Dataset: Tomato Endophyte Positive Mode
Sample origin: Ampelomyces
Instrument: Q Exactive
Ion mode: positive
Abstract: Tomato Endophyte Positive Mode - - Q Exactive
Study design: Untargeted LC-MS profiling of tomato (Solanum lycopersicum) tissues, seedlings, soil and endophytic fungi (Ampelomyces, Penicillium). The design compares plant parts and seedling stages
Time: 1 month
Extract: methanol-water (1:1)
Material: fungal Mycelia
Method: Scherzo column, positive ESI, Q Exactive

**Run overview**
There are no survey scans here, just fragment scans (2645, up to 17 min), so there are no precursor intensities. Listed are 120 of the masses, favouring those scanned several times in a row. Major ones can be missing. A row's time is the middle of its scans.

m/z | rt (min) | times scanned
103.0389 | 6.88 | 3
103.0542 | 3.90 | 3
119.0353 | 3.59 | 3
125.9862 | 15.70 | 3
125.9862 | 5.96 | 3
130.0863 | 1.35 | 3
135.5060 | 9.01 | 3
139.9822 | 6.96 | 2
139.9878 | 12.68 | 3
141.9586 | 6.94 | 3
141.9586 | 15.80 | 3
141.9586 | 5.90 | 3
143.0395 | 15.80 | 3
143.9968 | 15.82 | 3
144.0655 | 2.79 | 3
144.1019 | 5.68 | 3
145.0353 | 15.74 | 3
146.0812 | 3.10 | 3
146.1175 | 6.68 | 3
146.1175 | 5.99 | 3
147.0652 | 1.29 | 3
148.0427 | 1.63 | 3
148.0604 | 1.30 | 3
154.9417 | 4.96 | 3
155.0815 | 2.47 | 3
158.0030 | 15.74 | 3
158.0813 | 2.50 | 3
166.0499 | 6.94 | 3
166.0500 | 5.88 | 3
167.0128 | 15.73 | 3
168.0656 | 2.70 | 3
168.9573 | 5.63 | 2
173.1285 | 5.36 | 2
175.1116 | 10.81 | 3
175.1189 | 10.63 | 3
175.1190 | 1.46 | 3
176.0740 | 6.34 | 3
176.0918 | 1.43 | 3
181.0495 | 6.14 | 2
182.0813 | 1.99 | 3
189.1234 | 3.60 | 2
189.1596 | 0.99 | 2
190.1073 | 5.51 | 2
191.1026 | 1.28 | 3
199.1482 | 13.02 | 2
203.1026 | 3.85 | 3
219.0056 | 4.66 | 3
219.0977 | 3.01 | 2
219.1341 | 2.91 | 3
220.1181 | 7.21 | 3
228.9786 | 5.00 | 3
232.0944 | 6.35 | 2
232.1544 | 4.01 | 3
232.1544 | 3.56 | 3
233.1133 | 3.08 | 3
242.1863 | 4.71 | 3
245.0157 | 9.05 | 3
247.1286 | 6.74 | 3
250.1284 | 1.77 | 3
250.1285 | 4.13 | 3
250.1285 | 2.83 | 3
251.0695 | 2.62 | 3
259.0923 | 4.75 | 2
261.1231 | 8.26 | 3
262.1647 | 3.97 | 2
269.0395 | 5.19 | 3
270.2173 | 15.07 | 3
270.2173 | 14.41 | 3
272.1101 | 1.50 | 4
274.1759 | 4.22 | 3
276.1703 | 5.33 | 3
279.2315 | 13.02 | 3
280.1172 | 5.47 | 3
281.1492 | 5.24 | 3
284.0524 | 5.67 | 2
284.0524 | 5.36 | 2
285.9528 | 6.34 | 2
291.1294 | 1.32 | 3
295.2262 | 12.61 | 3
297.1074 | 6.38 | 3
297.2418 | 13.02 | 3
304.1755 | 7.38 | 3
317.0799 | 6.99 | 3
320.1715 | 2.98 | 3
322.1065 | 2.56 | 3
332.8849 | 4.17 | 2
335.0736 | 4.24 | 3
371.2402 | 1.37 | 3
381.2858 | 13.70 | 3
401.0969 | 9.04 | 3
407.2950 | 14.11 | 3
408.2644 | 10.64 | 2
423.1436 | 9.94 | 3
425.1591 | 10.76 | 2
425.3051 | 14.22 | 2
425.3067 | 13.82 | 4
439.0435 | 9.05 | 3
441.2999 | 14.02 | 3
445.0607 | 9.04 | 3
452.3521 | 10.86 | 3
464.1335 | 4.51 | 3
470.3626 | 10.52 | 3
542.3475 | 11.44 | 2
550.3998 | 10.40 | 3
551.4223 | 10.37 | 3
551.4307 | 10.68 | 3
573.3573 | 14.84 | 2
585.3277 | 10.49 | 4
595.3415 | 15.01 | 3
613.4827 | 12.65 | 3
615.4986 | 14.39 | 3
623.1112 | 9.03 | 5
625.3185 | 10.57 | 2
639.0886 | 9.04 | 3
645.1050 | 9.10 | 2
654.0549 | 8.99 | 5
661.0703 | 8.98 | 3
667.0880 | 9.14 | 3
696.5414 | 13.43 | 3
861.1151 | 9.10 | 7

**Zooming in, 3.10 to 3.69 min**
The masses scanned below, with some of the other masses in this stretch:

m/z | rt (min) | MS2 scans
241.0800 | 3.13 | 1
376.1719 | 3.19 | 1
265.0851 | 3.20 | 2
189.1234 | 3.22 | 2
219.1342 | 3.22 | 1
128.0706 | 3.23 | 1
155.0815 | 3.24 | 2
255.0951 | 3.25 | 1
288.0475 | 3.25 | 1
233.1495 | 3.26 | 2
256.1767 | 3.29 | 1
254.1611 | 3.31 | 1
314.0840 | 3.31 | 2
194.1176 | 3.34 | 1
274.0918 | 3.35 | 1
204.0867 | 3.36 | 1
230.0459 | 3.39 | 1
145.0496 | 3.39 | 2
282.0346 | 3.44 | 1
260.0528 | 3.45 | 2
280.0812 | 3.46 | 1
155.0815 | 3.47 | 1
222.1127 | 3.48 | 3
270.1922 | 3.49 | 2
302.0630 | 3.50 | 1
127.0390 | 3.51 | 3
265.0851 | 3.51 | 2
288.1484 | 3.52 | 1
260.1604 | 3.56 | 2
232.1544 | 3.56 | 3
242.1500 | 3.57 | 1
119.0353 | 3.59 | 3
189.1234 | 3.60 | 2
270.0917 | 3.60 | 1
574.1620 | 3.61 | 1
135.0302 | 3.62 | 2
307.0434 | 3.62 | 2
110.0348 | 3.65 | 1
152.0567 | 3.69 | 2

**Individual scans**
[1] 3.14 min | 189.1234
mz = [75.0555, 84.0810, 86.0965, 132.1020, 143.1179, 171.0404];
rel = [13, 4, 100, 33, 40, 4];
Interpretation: Ion C8H17N2O3+, likely [M+H]+ of C8H16N2O3; structure open.
Structure candidates for C8H16N2O3 [M+H]+, most likely first: Gly-Ile, CCC(C)C(NC(=O)CN)C(=O)O 15%; Gly-Leu, CC(C)CC(NC(=O)CN)C(=O)O 12%; not listed 73%

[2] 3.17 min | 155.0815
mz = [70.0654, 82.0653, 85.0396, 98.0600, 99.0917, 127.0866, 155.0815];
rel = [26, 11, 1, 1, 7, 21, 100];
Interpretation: Cyclo-prolylglycine, O=C1NCC(=O)N2CCCC12 or a close isomer (C7H10N2O2, [M+H]+). Class: Carboxylic acids and derivatives.

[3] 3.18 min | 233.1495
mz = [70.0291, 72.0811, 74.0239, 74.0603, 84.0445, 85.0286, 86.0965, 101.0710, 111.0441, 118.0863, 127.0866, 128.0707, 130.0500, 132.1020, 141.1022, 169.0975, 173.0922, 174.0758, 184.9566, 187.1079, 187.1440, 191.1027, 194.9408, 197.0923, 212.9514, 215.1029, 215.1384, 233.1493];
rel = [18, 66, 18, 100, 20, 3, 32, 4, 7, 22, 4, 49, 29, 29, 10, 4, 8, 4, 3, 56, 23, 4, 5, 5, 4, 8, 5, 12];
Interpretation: Assigned ions: 187.1079 C8H15N2O3+, 74.0603 C3H8NO+, 72.0811 C4H10N+. Ion C10H21N2O4+, likely [M+H]+ of C10H20N2O4; structure open. Class: Carboxylic acids and derivatives.

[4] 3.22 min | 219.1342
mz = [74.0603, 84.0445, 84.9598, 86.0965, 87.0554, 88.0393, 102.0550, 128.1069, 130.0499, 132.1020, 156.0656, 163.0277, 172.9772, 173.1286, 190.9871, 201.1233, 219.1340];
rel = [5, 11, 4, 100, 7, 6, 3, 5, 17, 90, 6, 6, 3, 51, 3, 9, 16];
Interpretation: [M+H]+ of C9H18N2O4. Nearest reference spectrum Serylleucine, CC(C)CC(NC(=O)C(N)CO)C(=O)O; the fit is partial, so an isomer is as likely.

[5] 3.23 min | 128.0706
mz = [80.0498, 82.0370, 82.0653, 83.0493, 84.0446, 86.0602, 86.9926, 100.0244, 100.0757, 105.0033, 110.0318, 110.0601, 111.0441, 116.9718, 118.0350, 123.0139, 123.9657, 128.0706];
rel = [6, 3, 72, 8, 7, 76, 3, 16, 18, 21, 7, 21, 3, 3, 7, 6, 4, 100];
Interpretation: Ion formula C6H10NO2+; adduct and structure open.

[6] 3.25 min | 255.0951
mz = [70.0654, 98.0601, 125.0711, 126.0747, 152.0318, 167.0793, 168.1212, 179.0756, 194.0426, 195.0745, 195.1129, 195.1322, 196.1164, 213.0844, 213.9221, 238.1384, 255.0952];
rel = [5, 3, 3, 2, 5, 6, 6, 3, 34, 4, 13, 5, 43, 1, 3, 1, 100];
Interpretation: Ion formula C9H16N2NaO5+; adduct and structure open. This ion alone may not settle the call.

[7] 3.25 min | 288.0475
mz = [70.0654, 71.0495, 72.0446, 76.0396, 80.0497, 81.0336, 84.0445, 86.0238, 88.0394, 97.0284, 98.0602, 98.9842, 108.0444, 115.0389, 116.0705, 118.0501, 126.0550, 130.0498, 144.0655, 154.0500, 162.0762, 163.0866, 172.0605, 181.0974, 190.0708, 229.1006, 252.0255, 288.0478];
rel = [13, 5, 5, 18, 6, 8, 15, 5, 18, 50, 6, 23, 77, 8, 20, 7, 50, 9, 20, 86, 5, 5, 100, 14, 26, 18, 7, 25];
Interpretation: Peaks explained: 154.0500 C7H8NO3+, 126.0550 C6H8NO2+, 108.0444 C6H6NO+. Ion C7H15NO9P+, likely [M+H]+ of C7H14NO9P; structure open.

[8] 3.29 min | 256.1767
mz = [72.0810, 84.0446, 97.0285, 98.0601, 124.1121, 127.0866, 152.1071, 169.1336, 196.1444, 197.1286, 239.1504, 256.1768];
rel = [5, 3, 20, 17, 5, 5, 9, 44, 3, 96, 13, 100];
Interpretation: Ion C11H22N5O2+, likely [M+H]+ of C11H21N5O2; structure open.
Structure candidates for C11H21N5O2 [M+H]+, most likely first: CC(C)C1NC(=O)C(CCCNC(=N)N)NC1=O (in silico) 15%; not listed 85%

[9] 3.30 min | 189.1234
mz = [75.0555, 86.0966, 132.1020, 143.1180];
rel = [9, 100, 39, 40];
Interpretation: Assigned ions: 143.1180 C7H15N2O+, 132.1020 C6H14NO2+, 86.0966 C5H12N+. Ion C8H17N2O3+, likely [M+H]+ of C8H16N2O3; structure open.
Structure candidates for C8H16N2O3 [M+H]+, most likely first: Gly-Ile, CCC(C)C(NC(=O)CN)C(=O)O 16%; Gly-Leu, CC(C)CC(NC(=O)CN)C(=O)O 12%; not listed 72%

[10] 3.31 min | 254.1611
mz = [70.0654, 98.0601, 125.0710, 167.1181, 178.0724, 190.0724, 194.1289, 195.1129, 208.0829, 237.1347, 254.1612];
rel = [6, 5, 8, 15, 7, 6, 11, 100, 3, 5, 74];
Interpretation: [M+H]+ of C11H19N5O2; a weak lead is Verpacamide A, NC(N)=NCCCC1NC(=O)C2CCCN2C1=O or something close to it. Class: Carboxylic acids and derivatives.

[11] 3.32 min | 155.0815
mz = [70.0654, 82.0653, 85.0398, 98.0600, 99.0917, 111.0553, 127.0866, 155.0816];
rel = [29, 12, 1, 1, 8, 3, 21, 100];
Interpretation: Peaks explained: 127.0866 C6H11N2O+, 99.0917 C5H11N2+, 82.0653 C5H8N+, 70.0654 C4H8N+. Cyclo-prolylglycine, O=C1NCC(=O)N2CCCC12 or a close isomer (C7H10N2O2, [M+H]+). Class: Carboxylic acids and derivatives.

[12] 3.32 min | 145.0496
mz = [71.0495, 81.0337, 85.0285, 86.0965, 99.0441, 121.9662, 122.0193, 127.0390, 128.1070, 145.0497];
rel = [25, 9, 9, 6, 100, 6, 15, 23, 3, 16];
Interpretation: Assigned product ions: 99.0441 C5H7O2+, 71.0495 C4H7O+. Ion formula C6H9O4+; adduct and structure open.

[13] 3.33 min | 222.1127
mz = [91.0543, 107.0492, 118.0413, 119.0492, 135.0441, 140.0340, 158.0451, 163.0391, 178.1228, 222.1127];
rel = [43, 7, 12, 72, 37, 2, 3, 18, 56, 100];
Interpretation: Ion formula C12H16NO3+; adduct and structure open.

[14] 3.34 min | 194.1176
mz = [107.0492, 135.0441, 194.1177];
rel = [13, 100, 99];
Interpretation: Ion formula C11H16NO2+; adduct and structure open.

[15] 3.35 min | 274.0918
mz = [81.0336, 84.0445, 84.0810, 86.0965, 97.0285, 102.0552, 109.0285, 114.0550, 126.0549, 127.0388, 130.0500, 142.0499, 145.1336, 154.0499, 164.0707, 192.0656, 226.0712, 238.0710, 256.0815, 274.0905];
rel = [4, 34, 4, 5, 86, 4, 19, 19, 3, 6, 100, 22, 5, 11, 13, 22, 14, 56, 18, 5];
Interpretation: Ion formula C11H16NO7+; adduct and structure open. Class: Carboxylic acids and derivatives.
Structure candidates for C11H17NO8 [M+H-H2O]+, most likely first: N-Fructosyl pyroglutamate, O=C(O)C1CCC(=O)N1CC1(O)OC(CO)C(O)C1O 12%; O=C(O)C1CCC(=O)N1CC1(O)OCC(O)C(O)C1O 7%; O=C(CN1C(=O)CCC1C(=O)O)C(O)C(O)C(O)CO 4%; not listed 77%

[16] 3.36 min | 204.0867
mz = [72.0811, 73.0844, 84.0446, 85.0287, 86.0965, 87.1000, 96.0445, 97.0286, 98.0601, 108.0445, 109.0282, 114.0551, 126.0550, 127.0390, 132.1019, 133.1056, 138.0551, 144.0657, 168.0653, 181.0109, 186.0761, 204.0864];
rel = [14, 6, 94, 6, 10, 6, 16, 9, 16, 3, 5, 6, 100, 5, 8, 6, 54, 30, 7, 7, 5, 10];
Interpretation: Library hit: N-acetylglucosamine; C8H15NO6; [M+H-H2O]+; C1(O)C(CO)OC(O)C(NC(C)=O)C1O. Could also be N-Acetyl-D-Mannosamine (CC(=O)NC(C=O)C(O)C(O)C(O)CO).

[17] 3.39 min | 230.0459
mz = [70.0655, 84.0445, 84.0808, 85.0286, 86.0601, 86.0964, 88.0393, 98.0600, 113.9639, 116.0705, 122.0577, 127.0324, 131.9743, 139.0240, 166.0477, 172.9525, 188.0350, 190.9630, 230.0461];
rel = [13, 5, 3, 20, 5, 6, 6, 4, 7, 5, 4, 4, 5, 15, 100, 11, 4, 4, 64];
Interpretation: Ion C7H13NNaO4S+, likely [M+Na]+ of C7H13NO4S; structure open. Class: Carboxylic acids and derivatives.
Structure candidates for C7H13NO4S [M+Na]+, most likely first: N-Acetylmethionine sulfoxide, CC(=O)NC(CCS(C)=O)C(=O)O 44%; not listed 56%

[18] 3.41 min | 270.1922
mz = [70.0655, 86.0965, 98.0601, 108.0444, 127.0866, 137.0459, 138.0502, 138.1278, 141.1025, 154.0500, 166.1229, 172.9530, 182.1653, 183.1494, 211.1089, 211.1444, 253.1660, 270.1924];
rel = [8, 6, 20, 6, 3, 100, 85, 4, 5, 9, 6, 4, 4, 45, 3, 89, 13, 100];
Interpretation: Fragment formulas: 253.1660 C12H21N4O2+, 211.1444 C11H19N2O2+, 183.1494 C10H19N2O+, 137.0459 C5H5N4O+, 98.0601 C5H8NO+, 70.0655 C4H8N+. [M+H]+ of C12H23N5O2; a weak lead is cyclo(L-Leu-Arg), CC(C)CC1NC(=O)C(CCCNC(=N)N)NC1=O or something close to it. Class: Carboxylic acids and derivatives.

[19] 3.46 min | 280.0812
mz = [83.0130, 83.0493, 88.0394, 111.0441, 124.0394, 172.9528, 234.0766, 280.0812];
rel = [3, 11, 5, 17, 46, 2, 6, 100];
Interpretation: Fragment formulas: 234.0766 C12H12NO4+, 124.0394 C6H6NO2+, 111.0441 C6H7O2+, 88.0394 C3H6NO2+, 83.0493 C5H7O+, 83.0130 C4H3O2+. Formula C13H13NO6 ([M+H]+), rings plus double bonds: 8. No structure assigned.

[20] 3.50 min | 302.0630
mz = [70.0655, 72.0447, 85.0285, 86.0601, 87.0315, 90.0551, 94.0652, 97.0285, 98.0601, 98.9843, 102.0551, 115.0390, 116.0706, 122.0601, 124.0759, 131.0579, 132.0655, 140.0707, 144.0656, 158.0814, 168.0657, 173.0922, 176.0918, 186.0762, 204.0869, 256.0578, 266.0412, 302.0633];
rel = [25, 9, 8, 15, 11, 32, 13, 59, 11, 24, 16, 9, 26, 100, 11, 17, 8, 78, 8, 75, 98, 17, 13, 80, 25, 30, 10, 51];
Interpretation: Elutes with scan 19, and the two masses fit one molecule, C13H13NO6, as [M+H]+ there and [M+Na]+ here. Without that clue: Fragment formulas: 158.0814 C7H12NO3+, 140.0707 C7H10NO2+, 122.0601 C7H8NO+, 97.0285 C5H5O2+. Tentative composition C8H17NO9P+.
Structure candidates for C8H16NO9P [M+H]+, most likely first: CC(NCC(=O)C(O)C(O)COP(=O)(O)O)C(=O)O (in silico) 13%; not listed 87%

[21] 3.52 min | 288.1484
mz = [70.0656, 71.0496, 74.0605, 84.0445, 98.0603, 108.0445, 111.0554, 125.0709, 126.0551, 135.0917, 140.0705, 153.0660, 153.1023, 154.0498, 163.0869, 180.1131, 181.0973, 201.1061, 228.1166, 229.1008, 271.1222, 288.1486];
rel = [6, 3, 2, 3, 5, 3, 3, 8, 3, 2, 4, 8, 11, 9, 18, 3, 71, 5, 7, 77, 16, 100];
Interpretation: Ion C11H22N5O2S+, likely [M+H]+ of C11H21N5O2S; structure open.
Structure candidates for C11H21N5O2S [M+H]+, most likely first: CSCCC1NC(=O)C(CCCNC(=N)N)NC1=O (in silico) 20%; not listed 80%

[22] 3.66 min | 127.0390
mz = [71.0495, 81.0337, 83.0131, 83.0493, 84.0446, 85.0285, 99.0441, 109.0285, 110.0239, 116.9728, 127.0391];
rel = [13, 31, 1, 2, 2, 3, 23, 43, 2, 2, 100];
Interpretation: Assigned ions: 109.0285 C6H5O2+, 99.0441 C5H7O2+, 85.0285 C4H5O2+, 83.0131 C4H3O2+, 81.0337 C5H5O+, 71.0495 C4H7O+. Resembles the [M+H]+ spectrum of a known compound (Cc1cc(O)c(C)o1, m/z 113.0597); the precursor differs by +O -H2. Formula C6H6O3, [M+H]+. Likely change: CH2 oxidized to a carbonyl. The formula is firmer than the structure.

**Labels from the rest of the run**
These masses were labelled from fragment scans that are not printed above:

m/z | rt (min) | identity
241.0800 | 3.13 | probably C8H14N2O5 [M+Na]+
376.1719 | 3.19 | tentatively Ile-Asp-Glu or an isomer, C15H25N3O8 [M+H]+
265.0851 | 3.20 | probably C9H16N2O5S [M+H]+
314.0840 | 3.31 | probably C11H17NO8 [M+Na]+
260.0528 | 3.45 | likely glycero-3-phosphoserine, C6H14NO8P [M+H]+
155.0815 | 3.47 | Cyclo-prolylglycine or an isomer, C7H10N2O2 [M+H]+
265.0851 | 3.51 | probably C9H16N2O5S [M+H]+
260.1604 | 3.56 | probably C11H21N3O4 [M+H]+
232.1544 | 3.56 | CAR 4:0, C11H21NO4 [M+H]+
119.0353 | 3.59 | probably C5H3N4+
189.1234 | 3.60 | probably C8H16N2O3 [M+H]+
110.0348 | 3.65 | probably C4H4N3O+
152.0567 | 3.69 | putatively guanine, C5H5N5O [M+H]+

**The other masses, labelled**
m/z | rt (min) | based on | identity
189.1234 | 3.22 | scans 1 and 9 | probably C8H16N2O3 [M+H]+
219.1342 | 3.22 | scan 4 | tentatively Serylleucine or an isomer, C9H18N2O4 [M+H]+
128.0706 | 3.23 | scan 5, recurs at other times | C6H10NO2+ (perhaps background, or a peak's tail)
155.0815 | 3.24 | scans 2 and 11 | Cyclo-prolylglycine or an isomer, C7H10N2O2 [M+H]+
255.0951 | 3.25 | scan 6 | probably C9H16N2NaO5+
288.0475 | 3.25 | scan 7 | probably C7H14NO9P [M+H]+
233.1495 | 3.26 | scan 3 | probably C10H20N2O4 [M+H]+
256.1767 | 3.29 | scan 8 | probably C11H21N5O2 [M+H]+
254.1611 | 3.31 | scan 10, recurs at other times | tentatively Verpacamide A or an isomer, C11H19N5O2 [M+H]+ (perhaps background, or a peak's tail)
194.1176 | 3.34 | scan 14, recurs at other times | C11H16NO2+ (perhaps background, or a peak's tail)
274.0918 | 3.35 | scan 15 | C11H16NO7+
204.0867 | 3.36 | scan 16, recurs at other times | putatively N-acetylglucosamine or an isomer, C8H15NO6 [M+H-H2O]+ (perhaps background, or a peak's tail)
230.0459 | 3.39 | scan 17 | probably C7H13NO4S [M+Na]+
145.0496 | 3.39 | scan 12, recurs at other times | C6H9O4+ (perhaps background, or a peak's tail)
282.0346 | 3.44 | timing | probably [M+Na]+ of the molecule that gives 260.0528 (likely glycero-3-phosphoserine)
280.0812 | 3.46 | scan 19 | probably C13H13NO6 [M+H]+
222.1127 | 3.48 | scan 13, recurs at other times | C12H16NO3+ (perhaps background, or a peak's tail)
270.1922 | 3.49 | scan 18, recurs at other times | tentatively cyclo(L-Leu-Arg) or an isomer, C12H23N5O2 [M+H]+ (perhaps background, or a peak's tail)
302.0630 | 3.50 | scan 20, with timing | tentatively C8H17NO9P+, though it may just be [M+Na]+ of the molecule that gives 280.0812 (C13H13NO6)
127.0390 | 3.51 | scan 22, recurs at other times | probably C6H6O3 [M+H]+ (perhaps background, or a peak's tail)
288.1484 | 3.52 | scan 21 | probably C11H21N5O2S [M+H]+
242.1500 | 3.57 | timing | probably [M+H-H2O]+ of the molecule that gives 260.1604 (C11H21N3O4)
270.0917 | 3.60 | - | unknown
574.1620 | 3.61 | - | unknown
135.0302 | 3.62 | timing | probably [M+H-NH3]+ of the molecule that gives 152.0567 (putatively guanine)
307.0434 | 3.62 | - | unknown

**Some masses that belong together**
- At 3.45 min, 2 masses probably come from one molecule, likely glycero-3-phosphoserine (C6H14NO8P): 260.0528 [M+H]+ and 282.0346 [M+Na]+.
- At 3.56 min, 2 masses probably come from one molecule, C11H21N3O4: 260.1604 [M+H]+ and 242.1500 [M+H-H2O]+.
- At 3.69 min, 2 masses probably come from one molecule, putatively guanine (C5H5N5O): 152.0567 [M+H]+ and 135.0302 [M+H-NH3]+.